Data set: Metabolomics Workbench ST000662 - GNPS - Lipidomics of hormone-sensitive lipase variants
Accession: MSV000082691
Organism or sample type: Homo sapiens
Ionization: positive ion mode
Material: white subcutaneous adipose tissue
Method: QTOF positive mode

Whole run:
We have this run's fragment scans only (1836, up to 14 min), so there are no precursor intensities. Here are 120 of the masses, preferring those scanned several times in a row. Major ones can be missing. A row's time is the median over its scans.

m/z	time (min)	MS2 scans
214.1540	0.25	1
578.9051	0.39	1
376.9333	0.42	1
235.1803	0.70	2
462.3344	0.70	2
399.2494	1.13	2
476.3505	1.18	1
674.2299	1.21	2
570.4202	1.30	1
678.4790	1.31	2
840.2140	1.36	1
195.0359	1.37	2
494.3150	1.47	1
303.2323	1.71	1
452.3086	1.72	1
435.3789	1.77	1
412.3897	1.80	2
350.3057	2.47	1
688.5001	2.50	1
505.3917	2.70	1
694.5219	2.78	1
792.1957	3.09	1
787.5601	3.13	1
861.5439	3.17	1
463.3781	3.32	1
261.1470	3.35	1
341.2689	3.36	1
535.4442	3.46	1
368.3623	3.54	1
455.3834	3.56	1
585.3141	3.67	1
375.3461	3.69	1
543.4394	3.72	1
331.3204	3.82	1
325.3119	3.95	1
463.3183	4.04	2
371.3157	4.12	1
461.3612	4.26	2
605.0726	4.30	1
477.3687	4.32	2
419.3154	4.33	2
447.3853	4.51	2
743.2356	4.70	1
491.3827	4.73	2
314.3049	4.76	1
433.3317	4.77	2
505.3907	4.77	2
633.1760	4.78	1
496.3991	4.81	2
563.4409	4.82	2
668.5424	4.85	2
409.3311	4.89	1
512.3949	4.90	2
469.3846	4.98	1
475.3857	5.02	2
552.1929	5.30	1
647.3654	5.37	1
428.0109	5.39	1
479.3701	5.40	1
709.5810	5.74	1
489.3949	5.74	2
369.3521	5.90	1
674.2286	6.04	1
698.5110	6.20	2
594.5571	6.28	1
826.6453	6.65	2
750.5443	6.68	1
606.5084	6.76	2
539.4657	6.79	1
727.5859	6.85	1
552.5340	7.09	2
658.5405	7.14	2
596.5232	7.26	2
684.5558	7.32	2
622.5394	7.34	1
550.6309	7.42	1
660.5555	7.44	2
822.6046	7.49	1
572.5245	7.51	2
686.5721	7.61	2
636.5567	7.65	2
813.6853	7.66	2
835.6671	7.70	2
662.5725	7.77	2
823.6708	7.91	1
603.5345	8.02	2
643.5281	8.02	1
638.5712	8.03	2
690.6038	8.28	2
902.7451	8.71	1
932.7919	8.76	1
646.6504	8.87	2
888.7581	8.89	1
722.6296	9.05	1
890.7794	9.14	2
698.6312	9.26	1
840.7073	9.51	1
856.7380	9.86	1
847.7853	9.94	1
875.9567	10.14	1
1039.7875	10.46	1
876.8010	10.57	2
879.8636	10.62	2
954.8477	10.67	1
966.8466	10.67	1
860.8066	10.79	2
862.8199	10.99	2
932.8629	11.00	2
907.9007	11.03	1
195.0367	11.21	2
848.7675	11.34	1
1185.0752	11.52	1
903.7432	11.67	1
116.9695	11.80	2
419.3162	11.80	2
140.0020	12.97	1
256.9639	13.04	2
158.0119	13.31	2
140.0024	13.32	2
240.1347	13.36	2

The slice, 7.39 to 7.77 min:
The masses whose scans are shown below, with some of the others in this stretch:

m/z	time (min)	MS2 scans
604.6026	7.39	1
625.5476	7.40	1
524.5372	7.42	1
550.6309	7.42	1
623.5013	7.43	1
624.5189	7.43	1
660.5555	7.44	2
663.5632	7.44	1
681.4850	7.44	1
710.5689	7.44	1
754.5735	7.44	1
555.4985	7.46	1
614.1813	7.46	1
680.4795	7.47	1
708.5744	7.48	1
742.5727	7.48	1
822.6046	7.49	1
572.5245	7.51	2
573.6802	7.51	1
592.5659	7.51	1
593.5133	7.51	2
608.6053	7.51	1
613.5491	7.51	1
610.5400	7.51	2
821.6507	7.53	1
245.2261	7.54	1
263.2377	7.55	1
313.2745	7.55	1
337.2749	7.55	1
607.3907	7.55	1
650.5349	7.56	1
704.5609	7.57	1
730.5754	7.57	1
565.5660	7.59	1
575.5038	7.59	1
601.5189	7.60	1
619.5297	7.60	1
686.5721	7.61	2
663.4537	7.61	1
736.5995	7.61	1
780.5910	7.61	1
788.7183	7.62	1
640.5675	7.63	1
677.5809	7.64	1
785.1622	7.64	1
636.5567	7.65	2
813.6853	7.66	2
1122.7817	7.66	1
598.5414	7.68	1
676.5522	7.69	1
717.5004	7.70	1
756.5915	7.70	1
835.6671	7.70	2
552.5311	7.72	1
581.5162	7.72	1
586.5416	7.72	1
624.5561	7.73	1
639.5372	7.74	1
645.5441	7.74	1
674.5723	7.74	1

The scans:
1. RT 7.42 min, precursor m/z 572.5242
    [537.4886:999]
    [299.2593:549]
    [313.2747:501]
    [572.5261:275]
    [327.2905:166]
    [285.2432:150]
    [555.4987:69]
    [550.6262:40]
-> Level 3: DG 15:0_16:0 | C34H66O5 | [M+NH4]+.
Peak assignments:
572.5261 = precursor
555.4987 = C34H67O5+ (loss of NH3)
537.4886 = C34H65O4+ (loss of H2O + NH3)
327.2905 = C20H39O3+
313.2747 = C19H37O3+
299.2593 = C18H35O3+
285.2432 = C17H33O3+

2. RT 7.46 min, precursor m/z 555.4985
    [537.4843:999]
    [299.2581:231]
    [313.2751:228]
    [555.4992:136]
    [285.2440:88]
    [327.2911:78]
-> Appears at about the same time as scan 1, and the two masses fit one molecule, C34H66O5, as [M+NH4]+ there and [M+H]+ here. The ion is then C34H67O5+.

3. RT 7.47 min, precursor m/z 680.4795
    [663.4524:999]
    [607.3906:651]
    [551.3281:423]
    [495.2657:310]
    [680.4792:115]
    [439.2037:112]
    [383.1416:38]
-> [M+NH4]+ of C42H63O4P, probably Tris(2,4-di-tert-butylphenyl)phosphate, CC(C)(C)c1ccc(OP(=O)(Oc2ccc(C(C)(C)C)cc2C(C)(C)C)Oc2ccc(C(C)(C)C)cc2C(C)(C)C)c(C(C)(C)C)c1. (p = 0.73). Likely class: Organic phosphoric acids and derivatives.
Peak assignments:
680.4792 = precursor
663.4524 = C42H64O4P+ (loss of NH3)
607.3906 = C38H56O4P+ (loss of C4H11N)
551.3281 = C34H48O4P+
495.2657 = C30H40O4P+
439.2037 = C26H32O4P+
Chance of each structure for C42H63O4P [M+NH4]+:
73% Tris(2,4-di-tert-butylphenyl)phosphate, CC(C)(C)c1ccc(OP(=O)(Oc2ccc(C(C)(C)C)cc2C(C)(C)C)Oc2ccc(C(C)(C)C)cc2C(C)(C)C)c(C(C)(C)C)c1
4% tris(3,5-ditert-butylphenyl) phosphate, CC(C)(C)c1cc(OP(=O)(Oc2cc(C(C)(C)C)cc(C(C)(C)C)c2)Oc2cc(C(C)(C)C)cc(C(C)(C)C)c2)cc(C(C)(C)C)c1
23% not listed

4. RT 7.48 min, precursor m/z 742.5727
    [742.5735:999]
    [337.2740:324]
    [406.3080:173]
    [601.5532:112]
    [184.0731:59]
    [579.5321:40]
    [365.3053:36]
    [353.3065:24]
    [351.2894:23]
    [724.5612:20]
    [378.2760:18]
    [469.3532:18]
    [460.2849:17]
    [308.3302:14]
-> Best ion formula, uncertain: C42H81NO7P+. The call may need more than this one scan. (p = 0.64).
Peak assignments:
742.5735 = precursor
460.2849 = C23H43NO6P+
406.3080 = C21H45NO4P+
378.2760 = C19H41NO4P+
365.3053 = C23H41O3+
353.3065 = C22H41O3+
351.2894 = C22H39O3+
337.2740 = C21H37O3+
308.3302 = C21H42N+
184.0731 = C5H15NO4P+

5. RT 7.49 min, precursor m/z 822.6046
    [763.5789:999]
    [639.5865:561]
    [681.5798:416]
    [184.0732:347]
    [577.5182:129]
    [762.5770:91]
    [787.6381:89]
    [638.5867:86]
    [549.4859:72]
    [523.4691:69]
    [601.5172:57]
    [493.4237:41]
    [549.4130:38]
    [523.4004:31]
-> Ion formula C47H85NO8P+; adduct and structure open.

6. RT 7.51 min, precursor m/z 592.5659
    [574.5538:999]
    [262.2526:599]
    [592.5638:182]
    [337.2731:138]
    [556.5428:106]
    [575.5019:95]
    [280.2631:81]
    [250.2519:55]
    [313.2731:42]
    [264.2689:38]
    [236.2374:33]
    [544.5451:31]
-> A weak lead: Cer 38:2;O2, C38H73NO3, [M+H]+. (p = 0.59).
Peak assignments:
592.5638 = precursor
574.5538 = C38H72NO2+ (loss of H2O)
337.2731 = C21H37O3+
313.2731 = C19H37O3+
280.2631 = C18H34NO+
262.2526 = C18H32N+

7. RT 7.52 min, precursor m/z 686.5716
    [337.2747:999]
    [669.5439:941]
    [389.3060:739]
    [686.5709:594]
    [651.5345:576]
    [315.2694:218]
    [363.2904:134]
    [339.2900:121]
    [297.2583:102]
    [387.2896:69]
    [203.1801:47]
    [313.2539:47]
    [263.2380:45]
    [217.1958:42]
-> Fragments are those of a diacylglycerol. Mass fits DG 18:2_22:4, C43H72O5, as [M+NH4]+. Chain lengths come from the fragments; sn-positions and double-bond positions are open.
Peak assignments:
686.5709 = precursor
669.5439 = C43H73O5+ (loss of NH3)
651.5345 = C43H71O4+ (loss of H2O + NH3)
389.3060 = C25H41O3+
387.2896 = C25H39O3+
363.2904 = C23H39O3+
339.2900 = C21H39O3+
337.2747 = C21H37O3+
315.2694 = C22H35O+
313.2539 = C22H33O+
297.2583 = C22H33+
263.2380 = C18H31O+
217.1958 = C16H25+
203.1801 = C15H23+

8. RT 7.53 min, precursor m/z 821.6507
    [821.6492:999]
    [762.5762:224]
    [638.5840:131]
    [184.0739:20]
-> Likely formula C46H91N2O6P ([M+Na]+, ion C46H91N2NaO6P+). (p = 0.99). Likely class: Sphingolipids.
Peak assignments:
821.6492 = precursor
762.5762 = C43H82NNaO6P+ (loss of C3H9N)
638.5840 = C41H77NNaO2+

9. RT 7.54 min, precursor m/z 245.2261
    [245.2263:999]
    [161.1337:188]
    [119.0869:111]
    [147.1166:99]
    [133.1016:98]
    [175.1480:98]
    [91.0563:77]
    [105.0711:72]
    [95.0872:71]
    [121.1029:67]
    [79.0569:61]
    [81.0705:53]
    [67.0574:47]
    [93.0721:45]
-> Ion formula C18H29+; adduct and structure open. This ion alone may not settle the call.

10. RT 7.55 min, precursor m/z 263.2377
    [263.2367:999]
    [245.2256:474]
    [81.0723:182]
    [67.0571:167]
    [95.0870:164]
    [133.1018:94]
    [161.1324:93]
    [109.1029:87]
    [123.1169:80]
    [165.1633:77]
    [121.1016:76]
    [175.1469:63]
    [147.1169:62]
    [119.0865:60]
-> Ion formula C18H31O+; adduct and structure open. (p = 1.00). Likely class: Fatty Acyls.
Peak assignments:
263.2367 = precursor
245.2256 = C18H29+ (loss of H2O)
165.1633 = C12H21+ (loss of C6H10O)
161.1324 = C12H17+
147.1169 = C11H15+
133.1018 = C10H13+
123.1169 = C9H15+
121.1016 = C9H13+
119.0865 = C9H11+

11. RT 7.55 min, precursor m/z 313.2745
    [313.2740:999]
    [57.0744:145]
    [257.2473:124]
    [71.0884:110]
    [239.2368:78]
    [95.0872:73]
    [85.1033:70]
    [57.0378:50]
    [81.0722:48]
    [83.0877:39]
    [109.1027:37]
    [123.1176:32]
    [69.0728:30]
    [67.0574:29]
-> Ion formula C19H37O3+; adduct and structure open. Possibly formed in the source.

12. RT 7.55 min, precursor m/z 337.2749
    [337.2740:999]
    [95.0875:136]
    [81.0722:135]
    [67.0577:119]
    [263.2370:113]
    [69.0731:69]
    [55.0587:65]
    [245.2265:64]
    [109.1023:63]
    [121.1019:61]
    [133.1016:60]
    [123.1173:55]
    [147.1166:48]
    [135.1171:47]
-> Ion formula C21H37O3+; adduct and structure open. Possibly formed in the source. (p = 1.00).
Peak assignments:
337.2740 = precursor
263.2370 = C18H31O+ (loss of C3H6O2)
245.2265 = C18H29+ (loss of C3H8O3)
147.1166 = C11H15+
135.1171 = C10H15+
133.1016 = C10H13+
123.1173 = C9H15+
121.1019 = C9H13+
109.1023 = C8H13+

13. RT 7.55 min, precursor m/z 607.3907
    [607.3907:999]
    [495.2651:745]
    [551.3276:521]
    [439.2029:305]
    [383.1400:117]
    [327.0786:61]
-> Likely formula C38H55O4P ([M+H]+, ion C38H56O4P+). (p = 0.87). Likely class: Organic phosphoric acids and derivatives.
Peak assignments:
607.3907 = precursor
551.3276 = C34H48O4P+ (loss of C4H8)
495.2651 = C30H40O4P+
439.2029 = C26H32O4P+
383.1400 = C22H24O4P+
327.0786 = C18H16O4P+
Chance of each structure for C38H55O4P [M+H]+:
16% CC(C)(C)c1ccc(OP(=O)(Oc2ccc(C(C)(C)C)cc2C(C)(C)C)Oc2ccc(C(C)(C)C)cc2C(C)(C)C)cc1 (in silico)
4% (2-tert-butylphenyl) bis(2,4-ditert-butylphenyl) phosphate, CC(C)(C)c1ccc(OP(=O)(Oc2ccccc2C(C)(C)C)Oc2ccc(C(C)(C)C)cc2C(C)(C)C)c(C(C)(C)C)c1
80% not listed

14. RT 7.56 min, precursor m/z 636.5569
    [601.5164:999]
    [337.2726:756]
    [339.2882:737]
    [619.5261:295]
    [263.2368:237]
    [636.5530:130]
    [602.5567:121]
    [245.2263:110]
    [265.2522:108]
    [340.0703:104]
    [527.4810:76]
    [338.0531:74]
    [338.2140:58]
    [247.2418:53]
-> [M+NH4]+ of DG 18:1_18:2, C39H70O5 (rule-based lipid annotation).
Peak assignments:
636.5530 = precursor
527.4810 = C36H63O2+
265.2522 = C18H33O+
263.2368 = C18H31O+
247.2418 = C18H31+
245.2263 = C18H29+

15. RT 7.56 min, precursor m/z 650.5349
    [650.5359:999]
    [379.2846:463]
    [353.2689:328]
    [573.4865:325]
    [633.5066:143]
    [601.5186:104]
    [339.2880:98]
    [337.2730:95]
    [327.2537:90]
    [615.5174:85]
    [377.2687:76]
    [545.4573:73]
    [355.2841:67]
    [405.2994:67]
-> Likely formula C39H68O6 ([M+NH4]+, ion C39H72NO6+). (p = 0.91). Likely class: Glycerolipids.
Peak assignments:
650.5359 = precursor
573.4865 = C37H65O4+ (loss of C2H7NO2)
545.4573 = C35H61O4+
405.2994 = C25H41O4+
379.2846 = C23H39O4+
377.2687 = C23H37O4+
355.2841 = C21H39O4+
353.2689 = C21H37O4+
337.2730 = C21H37O3+
327.2537 = C19H35O4+

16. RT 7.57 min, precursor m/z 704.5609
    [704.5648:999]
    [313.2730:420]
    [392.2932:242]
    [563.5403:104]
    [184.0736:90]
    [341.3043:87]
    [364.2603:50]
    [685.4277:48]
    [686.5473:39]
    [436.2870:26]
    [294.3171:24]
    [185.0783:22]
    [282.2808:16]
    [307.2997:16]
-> Ion formula C39H79NO7P+; adduct and structure open. (p = 1.00). Likely class: Glycerophospholipids.
Peak assignments:
704.5648 = precursor
686.5473 = C39H77NO6P+ (loss of H2O)
563.5403 = C37H71O3+
392.2932 = C20H43NO4P+
364.2603 = C18H39NO4P+
341.3043 = C21H41O3+
313.2730 = C19H37O3+
294.3171 = C20H40N+
184.0736 = C5H15NO4P+

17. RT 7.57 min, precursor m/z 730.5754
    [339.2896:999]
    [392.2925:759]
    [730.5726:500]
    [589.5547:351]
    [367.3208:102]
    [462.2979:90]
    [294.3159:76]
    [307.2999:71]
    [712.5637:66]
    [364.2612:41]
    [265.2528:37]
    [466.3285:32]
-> A weak lead: PE O-36:2, C41H80NO7P, [M+H]+. (p = 0.54).
Peak assignments:
730.5726 = precursor
712.5637 = C41H79NO6P+ (loss of H2O)
589.5547 = C39H73O3+
462.2979 = C23H45NO6P+
392.2925 = C20H43NO4P+
367.3208 = C23H43O3+
364.2612 = C18H39NO4P+
339.2896 = C21H39O3+
307.2999 = C21H39O+
294.3159 = C20H40N+

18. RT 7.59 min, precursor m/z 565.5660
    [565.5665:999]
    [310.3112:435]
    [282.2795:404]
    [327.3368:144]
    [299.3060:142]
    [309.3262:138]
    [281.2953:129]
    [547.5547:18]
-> [M+H]+ of C36H72N2O2; probably N-[2-(hexadecanoylamino)ethyl]octadecanamide, CCCCCCCCCCCCCCCCCC(=O)NCCNC(=O)CCCCCCCCCCCCCCC or a near isomer. (p = 0.73). Likely class: Fatty Acyls.
Peak assignments:
565.5665 = precursor
547.5547 = C36H71N2O+ (loss of H2O)
327.3368 = C20H43N2O+
310.3112 = C20H40NO+
309.3262 = C20H41N2+
299.3060 = C18H39N2O+
282.2795 = C18H36NO+
281.2953 = C18H37N2+

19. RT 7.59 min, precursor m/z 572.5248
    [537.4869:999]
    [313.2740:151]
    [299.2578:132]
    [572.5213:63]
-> Best ion formula, uncertain: C34H70NO5+.
Peak assignments:
572.5213 = precursor
537.4869 = C34H65O4+ (loss of H2O + NH3)
313.2740 = C19H37O3+
299.2578 = C18H35O3+

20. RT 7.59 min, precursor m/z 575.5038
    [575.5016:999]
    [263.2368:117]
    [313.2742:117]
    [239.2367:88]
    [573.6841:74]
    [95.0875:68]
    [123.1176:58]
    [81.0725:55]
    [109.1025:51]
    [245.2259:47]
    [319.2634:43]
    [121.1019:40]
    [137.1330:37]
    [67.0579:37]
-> Likely formula C37H68O5 ([M+H-H2O]+, ion C37H67O4+). (p = 0.89). Likely class: Glycerolipids.
Peak assignments:
575.5016 = precursor
319.2634 = C21H35O2+
313.2742 = C19H37O3+
263.2368 = C18H31O+
245.2259 = C18H29+
239.2367 = C16H31O+
137.1330 = C10H17+
123.1176 = C9H15+
121.1019 = C9H13+

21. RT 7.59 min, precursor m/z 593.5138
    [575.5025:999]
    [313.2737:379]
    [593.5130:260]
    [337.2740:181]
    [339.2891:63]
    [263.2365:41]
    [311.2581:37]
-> Likely formula C37H68O5 ([M+H]+, ion C37H69O5+). (p = 1.00). Likely class: Glycerolipids.
Peak assignments:
593.5130 = precursor
575.5025 = C37H67O4+ (loss of H2O)
339.2891 = C21H39O3+
337.2740 = C21H37O3+
313.2737 = C19H37O3+
263.2365 = C18H31O+

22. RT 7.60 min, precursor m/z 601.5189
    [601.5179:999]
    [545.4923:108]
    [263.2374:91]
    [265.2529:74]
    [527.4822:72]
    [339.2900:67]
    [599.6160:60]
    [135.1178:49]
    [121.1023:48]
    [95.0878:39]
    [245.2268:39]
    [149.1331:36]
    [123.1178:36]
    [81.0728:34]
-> Comes out with scan 14, and together they fit one molecule, C39H70O5, as [M+NH4]+ there and [M+H-H2O]+ here. That would make the ion C39H69O4+.
Peak assignments:
601.5179 = precursor
545.4923 = C36H65O3+ (loss of C3H4O)
527.4822 = C36H63O2+ (loss of C3H6O2)
339.2900 = C21H39O3+
265.2529 = C18H33O+
263.2374 = C18H31O+
245.2268 = C18H29+
149.1331 = C11H17+
135.1178 = C10H15+
123.1178 = C9H15+
121.1023 = C9H13+

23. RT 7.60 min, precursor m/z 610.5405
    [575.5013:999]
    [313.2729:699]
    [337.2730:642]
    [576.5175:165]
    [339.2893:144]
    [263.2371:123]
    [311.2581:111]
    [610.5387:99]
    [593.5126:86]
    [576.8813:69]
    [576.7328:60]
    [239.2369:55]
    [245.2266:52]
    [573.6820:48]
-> Appears at about the same time as scan 21, and the two masses fit one molecule, C37H68O5, as [M+H]+ there and [M+NH4]+ here. The fragments point to diacylglycerol: DG 16:0_18:2, C37H68O5, [M+NH4]+.
Peak assignments:
610.5387 = precursor
593.5126 = C37H69O5+ (loss of NH3)
339.2893 = C21H39O3+
337.2730 = C21H37O3+
313.2729 = C19H37O3+
311.2581 = C19H35O3+
263.2371 = C18H31O+
245.2266 = C18H29+
239.2369 = C16H31O+

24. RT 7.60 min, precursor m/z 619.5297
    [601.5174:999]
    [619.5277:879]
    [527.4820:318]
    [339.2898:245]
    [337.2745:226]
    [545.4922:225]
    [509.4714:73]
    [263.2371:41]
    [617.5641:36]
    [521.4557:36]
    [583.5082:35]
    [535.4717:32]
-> Comes out with scan 14, and the two masses fit one molecule, C39H70O5, as [M+NH4]+ there and [M+H]+ here. So this ion is probably C39H71O5+.
Peak assignments:
619.5277 = precursor
601.5174 = C39H69O4+ (loss of H2O)
545.4922 = C36H65O3+ (loss of C3H6O2)
527.4820 = C36H63O2+ (loss of C3H8O3)
509.4714 = C36H61O+
339.2898 = C21H39O3+
337.2745 = C21H37O3+
263.2371 = C18H31O+

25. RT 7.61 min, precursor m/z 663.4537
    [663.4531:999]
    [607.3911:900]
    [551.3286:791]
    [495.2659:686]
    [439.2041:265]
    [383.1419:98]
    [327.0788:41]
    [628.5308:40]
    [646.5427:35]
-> [M+H]+ of Tris(2,4-di-tert-butylphenyl)phosphate (C42H63O4P); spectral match. CC(C)(C)c1ccc(OP(=O)(Oc2ccc(C(C)(C)C)cc2C(C)(C)C)Oc2ccc(C(C)(C)C)cc2C(C)(C)C)c(C(C)(C)C)c1. (Organic phosphoric acids and derivatives).
Peak assignments:
663.4531 = precursor
607.3911 = C38H56O4P+ (loss of C4H8)
551.3286 = C34H48O4P+
495.2659 = C30H40O4P+
439.2041 = C26H32O4P+
383.1419 = C22H24O4P+

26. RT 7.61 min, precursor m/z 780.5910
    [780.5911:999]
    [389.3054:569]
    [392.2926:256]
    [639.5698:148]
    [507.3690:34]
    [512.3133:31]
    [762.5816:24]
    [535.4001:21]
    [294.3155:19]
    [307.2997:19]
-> A weak lead: PE O-40:5, C45H82NO7P, [M+H]+. (p = 0.52).
Peak assignments:
780.5911 = precursor
762.5816 = C45H81NO6P+ (loss of H2O)
639.5698 = C43H75O3+
512.3133 = C27H47NO6P+
392.2926 = C20H43NO4P+
389.3054 = C25H41O3+

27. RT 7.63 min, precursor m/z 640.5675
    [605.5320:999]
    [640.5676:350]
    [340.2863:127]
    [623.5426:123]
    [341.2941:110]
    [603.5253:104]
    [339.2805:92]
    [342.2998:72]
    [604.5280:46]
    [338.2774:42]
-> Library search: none. Ranked ion formulas (unconfirmed): C42H74NO3+ 0.85. Assuming C42H74NO3+: fragment formulas: 623.5426 C42H71O3+, 605.5320 C42H69O2+, 342.2998 C20H40NO3+, 340.2863 C20H38NO3+. Losses from the precursor: NH3 to 623.5426, H2O + NH3 to 605.5320.

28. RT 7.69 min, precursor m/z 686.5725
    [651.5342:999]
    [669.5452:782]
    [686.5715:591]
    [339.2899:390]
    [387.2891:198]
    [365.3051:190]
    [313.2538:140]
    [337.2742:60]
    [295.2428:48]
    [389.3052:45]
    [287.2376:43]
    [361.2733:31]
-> diacylglycerol; DG 40:6; C43H72O5; [M+NH4]+.
Peak assignments:
686.5715 = precursor
669.5452 = C43H73O5+ (loss of NH3)
651.5342 = C43H71O4+ (loss of H2O + NH3)
389.3052 = C25H41O3+
387.2891 = C25H39O3+
365.3051 = C23H41O3+
339.2899 = C21H39O3+
337.2742 = C21H37O3+
313.2538 = C22H33O+
295.2428 = C22H31+
287.2376 = C20H31O+

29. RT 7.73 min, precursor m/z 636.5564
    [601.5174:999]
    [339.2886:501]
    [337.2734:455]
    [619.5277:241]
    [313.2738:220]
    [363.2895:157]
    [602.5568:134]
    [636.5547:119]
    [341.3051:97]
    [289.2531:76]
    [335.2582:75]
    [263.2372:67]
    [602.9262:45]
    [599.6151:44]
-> diacylglycerol; DG 36:3; C39H70O5; [M+NH4]+. Sum composition; the individual chains are not resolved.
Peak assignments:
636.5547 = precursor
619.5277 = C39H71O5+ (loss of NH3)
601.5174 = C39H69O4+ (loss of H2O + NH3)
363.2895 = C23H39O3+
341.3051 = C21H41O3+
339.2886 = C21H39O3+
337.2734 = C21H37O3+
335.2582 = C21H35O3+
313.2738 = C19H37O3+
289.2531 = C20H33O+
263.2372 = C18H31O+

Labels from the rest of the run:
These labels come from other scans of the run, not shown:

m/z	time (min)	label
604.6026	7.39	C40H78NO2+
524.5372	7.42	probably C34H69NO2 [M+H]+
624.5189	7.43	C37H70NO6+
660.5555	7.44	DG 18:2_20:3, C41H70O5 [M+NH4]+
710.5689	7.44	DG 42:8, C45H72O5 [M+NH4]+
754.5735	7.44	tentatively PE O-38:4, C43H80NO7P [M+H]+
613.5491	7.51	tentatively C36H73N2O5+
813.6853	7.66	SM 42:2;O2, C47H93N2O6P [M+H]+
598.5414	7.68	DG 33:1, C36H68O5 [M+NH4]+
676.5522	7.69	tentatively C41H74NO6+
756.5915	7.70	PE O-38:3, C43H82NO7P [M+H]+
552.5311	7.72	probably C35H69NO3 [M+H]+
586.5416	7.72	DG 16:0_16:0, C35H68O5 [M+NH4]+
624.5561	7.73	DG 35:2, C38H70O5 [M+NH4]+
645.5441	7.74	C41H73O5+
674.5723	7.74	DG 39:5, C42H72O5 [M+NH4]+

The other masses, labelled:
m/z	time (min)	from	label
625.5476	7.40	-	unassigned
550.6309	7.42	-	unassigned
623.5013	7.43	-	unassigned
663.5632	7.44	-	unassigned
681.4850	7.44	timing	probably [M+K]+ of the molecule that gives 660.5555 (DG 18:2_20:3)
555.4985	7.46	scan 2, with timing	probably [M+H]+ of the molecule that gives 572.5245 (DG 15:0_16:0)
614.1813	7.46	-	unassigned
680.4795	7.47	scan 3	likely Tris(2,4-di-tert-butylphenyl)phosphate, C42H63O4P [M+NH4]+, usually a lab contaminant
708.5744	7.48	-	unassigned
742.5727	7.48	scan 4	tentatively C42H81NO7P+
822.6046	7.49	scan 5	probably C47H85NO8P+
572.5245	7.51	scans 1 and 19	DG 15:0_16:0, C34H66O5 [M+NH4]+
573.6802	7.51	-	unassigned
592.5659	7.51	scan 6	tentatively Cer 38:2;O2, C38H73NO3 [M+H]+
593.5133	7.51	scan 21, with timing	probably [M+H]+ of the molecule that gives 610.5400 (DG 16:0_18:2)
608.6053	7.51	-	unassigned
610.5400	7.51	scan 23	DG 16:0_18:2, C37H68O5 [M+NH4]+
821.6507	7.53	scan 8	probably C46H91N2O6P [M+Na]+
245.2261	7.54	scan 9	probably C18H29+
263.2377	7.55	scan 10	C18H31O+
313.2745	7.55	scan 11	probably C19H37O3+
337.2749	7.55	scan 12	C21H37O3+
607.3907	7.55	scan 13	probably C38H55O4P [M+H]+
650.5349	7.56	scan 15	probably C39H68O6 [M+NH4]+
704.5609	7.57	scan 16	C39H79NO7P+
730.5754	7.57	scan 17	tentatively PE O-36:2, C41H80NO7P [M+H]+
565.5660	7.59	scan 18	likely N-[2-(hexadecanoylamino)ethyl]octadecanamide or an isomer, C36H72N2O2 [M+H]+, usually a lab contaminant
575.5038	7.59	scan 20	probably C37H68O5 [M+H-H2O]+
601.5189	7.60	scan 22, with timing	probably [M+H-H2O]+ of the molecule that gives 636.5567 (DG 18:1_18:2)
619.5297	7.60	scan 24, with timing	probably [M+H]+ of the molecule that gives 636.5567 (DG 18:1_18:2)
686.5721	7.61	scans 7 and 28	DG 18:2_22:4, C43H72O5 [M+NH4]+
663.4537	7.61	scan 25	putatively Tris(2,4-di-tert-butylphenyl)phosphate, C42H63O4P [M+H]+, usually a lab contaminant
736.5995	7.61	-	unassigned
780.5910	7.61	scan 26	tentatively PE O-40:5, C45H82NO7P [M+H]+
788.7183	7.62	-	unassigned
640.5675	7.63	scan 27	unassigned
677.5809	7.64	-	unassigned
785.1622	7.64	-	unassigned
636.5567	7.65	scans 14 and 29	DG 18:1_18:2, C39H70O5 [M+NH4]+
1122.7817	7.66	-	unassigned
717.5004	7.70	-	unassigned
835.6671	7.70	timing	probably [M+Na]+ of the molecule that gives 813.6853 (SM 42:2;O2)
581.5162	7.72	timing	probably [M+H]+ of the molecule that gives 598.5414 (DG 33:1)
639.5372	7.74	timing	probably [M+H-H2O]+ of the molecule that gives 674.5723 (DG 39:5)

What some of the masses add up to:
- At 7.44 min, 2 masses probably come from one molecule, DG 18:2_20:3 (C41H70O5): 660.5555 [M+NH4]+ and 681.4850 [M+K]+.
- At 7.51 min, 2 masses probably come from one molecule, DG 15:0_16:0 (C34H66O5): 572.5245 [M+NH4]+ and 555.4985 [M+H]+.
- At 7.51 min, 2 masses probably come from one molecule, DG 16:0_18:2 (C37H68O5): 610.5400 [M+NH4]+ and 593.5133 [M+H]+.
- At 7.65 min, 3 masses probably come from one molecule, DG 18:1_18:2 (C39H70O5): 636.5567 [M+NH4]+, 619.5297 [M+H]+ and 601.5189 [M+H-H2O]+.
- At 7.66 min, 2 masses probably come from one molecule, SM 42:2;O2 (C47H93N2O6P): 813.6853 [M+H]+ and 835.6671 [M+Na]+.
- At 7.68 min, 2 masses probably come from one molecule, DG 33:1 (C36H68O5): 598.5414 [M+NH4]+ and 581.5162 [M+H]+.
- At 7.74 min, 2 masses probably come from one molecule, DG 39:5 (C42H72O5): 674.5723 [M+NH4]+ and 639.5372 [M+H-H2O]+.